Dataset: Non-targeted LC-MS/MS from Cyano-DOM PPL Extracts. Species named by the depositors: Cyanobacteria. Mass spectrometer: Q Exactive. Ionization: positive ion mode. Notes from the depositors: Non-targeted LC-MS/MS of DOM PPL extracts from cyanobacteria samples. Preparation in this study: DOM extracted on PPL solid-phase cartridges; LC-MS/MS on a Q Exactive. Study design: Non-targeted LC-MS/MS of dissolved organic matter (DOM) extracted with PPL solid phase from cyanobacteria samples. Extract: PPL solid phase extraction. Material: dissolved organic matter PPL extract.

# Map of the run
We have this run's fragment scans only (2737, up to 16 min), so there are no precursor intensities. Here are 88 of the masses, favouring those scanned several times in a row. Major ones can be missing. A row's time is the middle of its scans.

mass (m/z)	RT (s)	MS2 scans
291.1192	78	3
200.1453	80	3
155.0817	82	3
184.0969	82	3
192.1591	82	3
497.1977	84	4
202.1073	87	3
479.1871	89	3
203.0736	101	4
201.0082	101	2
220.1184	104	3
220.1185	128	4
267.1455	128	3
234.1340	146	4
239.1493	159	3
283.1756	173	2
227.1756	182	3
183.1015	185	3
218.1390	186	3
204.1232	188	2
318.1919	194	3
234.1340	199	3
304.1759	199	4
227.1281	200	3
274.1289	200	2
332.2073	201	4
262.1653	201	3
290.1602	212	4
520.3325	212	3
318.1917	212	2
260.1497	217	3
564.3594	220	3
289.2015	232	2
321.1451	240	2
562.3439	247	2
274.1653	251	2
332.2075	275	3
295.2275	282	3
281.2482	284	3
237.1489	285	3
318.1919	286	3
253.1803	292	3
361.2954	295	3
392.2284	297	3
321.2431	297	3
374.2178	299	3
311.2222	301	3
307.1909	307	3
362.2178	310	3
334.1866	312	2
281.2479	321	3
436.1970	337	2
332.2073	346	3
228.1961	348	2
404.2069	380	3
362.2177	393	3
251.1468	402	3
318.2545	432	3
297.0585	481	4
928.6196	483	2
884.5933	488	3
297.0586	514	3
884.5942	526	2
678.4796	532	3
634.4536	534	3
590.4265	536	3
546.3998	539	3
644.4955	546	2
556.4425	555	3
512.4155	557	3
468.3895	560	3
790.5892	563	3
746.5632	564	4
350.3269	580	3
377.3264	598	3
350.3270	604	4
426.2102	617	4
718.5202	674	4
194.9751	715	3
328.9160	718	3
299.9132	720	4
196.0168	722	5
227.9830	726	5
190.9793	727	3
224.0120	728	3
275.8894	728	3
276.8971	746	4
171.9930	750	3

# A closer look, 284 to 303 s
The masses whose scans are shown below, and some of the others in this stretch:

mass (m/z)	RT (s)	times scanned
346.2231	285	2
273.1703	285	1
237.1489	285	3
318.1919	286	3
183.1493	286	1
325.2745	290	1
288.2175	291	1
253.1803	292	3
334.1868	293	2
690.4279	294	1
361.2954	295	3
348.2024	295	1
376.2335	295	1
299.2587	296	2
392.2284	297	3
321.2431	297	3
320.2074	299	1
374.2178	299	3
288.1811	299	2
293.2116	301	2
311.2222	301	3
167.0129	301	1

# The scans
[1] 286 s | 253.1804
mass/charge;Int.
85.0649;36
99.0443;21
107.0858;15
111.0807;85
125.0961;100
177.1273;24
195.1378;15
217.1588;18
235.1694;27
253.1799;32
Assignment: The ion is C15H25O3+.
Fragment ions:
85.0649 = C5H9O+
99.0443 = C5H7O2+
107.0858 = C8H11+
111.0807 = C7H11O+
125.0961 = C8H13O+
177.1273 = C12H17O+ (C3H8O2 lost)
195.1378 = C12H19O2+ (C3H6O lost)
217.1588 = C15H21O+ (2 H2O lost)
235.1694 = C15H23O2+ (H2O lost)
253.1799 = C15H25O3+ (precursor)

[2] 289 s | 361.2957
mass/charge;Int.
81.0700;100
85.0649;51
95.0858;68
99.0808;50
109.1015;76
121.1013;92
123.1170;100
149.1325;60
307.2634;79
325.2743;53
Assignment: C20H41O5+; most likely C20H40O5 as [M+H]+. No structure assigned.
Fragment ions:
81.0700 = C6H9+
85.0649 = C5H9O+
95.0858 = C7H11+
99.0808 = C6H11O+
109.1015 = C8H13+
121.1013 = C9H13+
123.1170 = C9H15+
149.1325 = C11H17+
307.2634 = C20H35O2+ (3 H2O lost)
325.2743 = C20H37O3+ (2 H2O lost)

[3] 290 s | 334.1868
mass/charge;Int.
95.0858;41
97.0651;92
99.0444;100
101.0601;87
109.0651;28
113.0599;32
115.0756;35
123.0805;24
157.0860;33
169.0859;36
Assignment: The ion is C15H28NO7+.
Fragment ions:
95.0858 = C7H11+
97.0651 = C6H9O+
99.0444 = C5H7O2+
101.0601 = C5H9O2+
109.0651 = C7H9O+
113.0599 = C6H9O2+
115.0756 = C6H11O2+
123.0805 = C8H11O+
157.0860 = C8H13O3+
169.0859 = C9H13O3+

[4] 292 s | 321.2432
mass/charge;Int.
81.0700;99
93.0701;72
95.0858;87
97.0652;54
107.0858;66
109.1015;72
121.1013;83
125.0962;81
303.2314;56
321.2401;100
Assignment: C20H32O3, [M+H]+: 5-(1,2,4a,5-tetramethyl-7-oxo-3,4,8,8a-tetrahydro-2H-naphthalen-1-yl)-3-methylpentanoic acid or an isomer (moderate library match). CC1=CC(=O)CC2C1(C)CCC(C)C2(C)CCC(C)CC(=O)O The isomer CC1=C(CCC(C)CC(=O)O)C2(C)CCCC(C)(C)C2C(=O)C1 fits about as well. Belongs to Lipids and lipid-like molecules > Prenol lipids.
Fragment ions:
81.0700 = C6H9+
93.0701 = C7H9+
95.0858 = C7H11+
97.0652 = C6H9O+
107.0858 = C8H11+
109.1015 = C8H13+
121.1013 = C9H13+
321.2401 = C20H33O3+ (precursor)

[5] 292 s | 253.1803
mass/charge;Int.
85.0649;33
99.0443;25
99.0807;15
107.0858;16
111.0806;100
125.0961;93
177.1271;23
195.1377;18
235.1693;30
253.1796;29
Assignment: The ion is C15H25O3+.
Fragment ions:
85.0649 = C5H9O+
99.0443 = C5H7O2+
99.0807 = C6H11O+
107.0858 = C8H11+
111.0806 = C7H11O+
125.0961 = C8H13O+
177.1271 = C12H17O+ (C3H8O2 lost)
195.1377 = C12H19O2+ (C3H6O lost)
235.1693 = C15H23O2+ (H2O lost)
253.1796 = C15H25O3+ (precursor)

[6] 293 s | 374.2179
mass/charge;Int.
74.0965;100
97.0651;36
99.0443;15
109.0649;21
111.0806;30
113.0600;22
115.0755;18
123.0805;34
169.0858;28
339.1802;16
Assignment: The ion is C18H32NO7+.
Fragment ions:
97.0651 = C6H9O+
99.0443 = C5H7O2+
109.0649 = C7H9O+
111.0806 = C7H11O+
113.0600 = C6H9O2+
115.0755 = C6H11O2+
123.0805 = C8H11O+
169.0858 = C9H13O3+
339.1802 = C18H27O6+ (H2O + NH3 lost)

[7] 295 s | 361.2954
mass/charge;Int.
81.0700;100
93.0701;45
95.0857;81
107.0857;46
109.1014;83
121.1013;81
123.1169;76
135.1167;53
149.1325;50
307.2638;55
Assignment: C20H41O5+; most likely C20H40O5 as [M+H]+. No structure assigned.
Fragment ions:
81.0700 = C6H9+
93.0701 = C7H9+
95.0857 = C7H11+
107.0857 = C8H11+
109.1014 = C8H13+
121.1013 = C9H13+
123.1169 = C9H15+
135.1167 = C10H15+
149.1325 = C11H17+
307.2638 = C20H35O2+ (3 H2O lost)

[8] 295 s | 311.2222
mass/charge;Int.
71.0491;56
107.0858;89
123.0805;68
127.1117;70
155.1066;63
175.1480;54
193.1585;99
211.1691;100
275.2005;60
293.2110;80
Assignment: The ion is C18H31O4+.
Fragment ions:
71.0491 = C4H7O+
107.0858 = C8H11+
123.0805 = C8H11O+
127.1117 = C8H15O+
155.1066 = C9H15O2+
175.1480 = C13H19+
193.1585 = C13H21O+
211.1691 = C13H23O2+
275.2005 = C18H27O2+ (2 H2O lost)
293.2110 = C18H29O3+ (H2O lost)

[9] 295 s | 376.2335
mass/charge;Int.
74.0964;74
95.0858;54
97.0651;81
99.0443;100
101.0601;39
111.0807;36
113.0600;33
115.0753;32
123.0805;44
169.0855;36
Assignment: The ion is C18H34NO7+.
Fragment ions:
95.0858 = C7H11+
97.0651 = C6H9O+
99.0443 = C5H7O2+
101.0601 = C5H9O2+
111.0807 = C7H11O+
113.0600 = C6H9O2+
115.0753 = C6H11O2+
123.0805 = C8H11O+
169.0855 = C9H13O3+

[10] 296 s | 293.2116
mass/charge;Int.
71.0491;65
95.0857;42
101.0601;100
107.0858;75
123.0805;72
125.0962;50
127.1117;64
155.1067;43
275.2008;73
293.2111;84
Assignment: The ion is C18H29O3+.
Fragment ions:
71.0491 = C4H7O+
95.0857 = C7H11+
101.0601 = C5H9O2+
107.0858 = C8H11+
123.0805 = C8H11O+
125.0962 = C8H13O+
127.1117 = C8H15O+
155.1067 = C9H15O2+
275.2008 = C18H27O2+ (H2O lost)
293.2111 = C18H29O3+ (precursor)

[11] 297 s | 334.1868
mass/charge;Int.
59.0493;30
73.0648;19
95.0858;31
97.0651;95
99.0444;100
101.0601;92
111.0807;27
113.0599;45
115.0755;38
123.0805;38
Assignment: The ion is C15H28NO7+.
Fragment ions:
59.0493 = C3H7O+
73.0648 = C4H9O+
95.0858 = C7H11+
97.0651 = C6H9O+
99.0444 = C5H7O2+
101.0601 = C5H9O2+
111.0807 = C7H11O+
113.0599 = C6H9O2+
115.0755 = C6H11O2+
123.0805 = C8H11O+

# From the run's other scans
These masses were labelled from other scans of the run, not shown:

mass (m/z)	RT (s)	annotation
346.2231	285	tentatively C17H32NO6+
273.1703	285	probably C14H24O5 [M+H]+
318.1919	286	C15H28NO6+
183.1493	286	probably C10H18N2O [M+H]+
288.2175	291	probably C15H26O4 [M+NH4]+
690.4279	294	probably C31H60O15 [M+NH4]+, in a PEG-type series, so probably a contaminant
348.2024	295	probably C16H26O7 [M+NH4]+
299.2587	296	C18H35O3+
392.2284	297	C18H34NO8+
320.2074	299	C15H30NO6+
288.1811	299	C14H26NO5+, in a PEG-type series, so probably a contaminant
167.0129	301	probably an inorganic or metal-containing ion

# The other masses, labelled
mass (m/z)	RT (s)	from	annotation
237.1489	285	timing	probably [M+H-2H2O]+ of the molecule that gives 273.1703 (C14H24O5)
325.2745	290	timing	probably [M+H-2H2O]+ of the molecule that gives 361.2954 (C20H40O5)
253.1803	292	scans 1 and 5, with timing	probably [M+H-H2O]+ of the molecule that gives 288.2175 (C15H26O4)
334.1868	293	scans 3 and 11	C15H28NO7+
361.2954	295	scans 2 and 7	probably C20H40O5 [M+H]+
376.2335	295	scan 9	C18H34NO7+, in a PEG-type series, so probably a contaminant
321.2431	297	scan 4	tentatively 5-(1,2,4a,5-tetramethyl-7-oxo-3,4,8,8a-tetrahydro-2H-naphthalen-1-yl)-3-methylpentanoic acid or an isomer, C20H32O3 [M+H]+
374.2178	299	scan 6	C18H32NO7+
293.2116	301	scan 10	C18H29O3+
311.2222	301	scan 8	C18H31O4+

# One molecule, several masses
- At 285 s, 2 masses probably come from one molecule, C14H24O5: 273.1703 [M+H]+ and 237.1489 [M+H-2H2O]+.
- At 291 s, 2 masses probably come from one molecule, C15H26O4: 288.2175 [M+NH4]+ and 253.1803 [M+H-H2O]+.
- At 295 s, 2 masses probably come from one molecule, C20H40O5: 361.2954 [M+H]+ and 325.2745 [M+H-2H2O]+.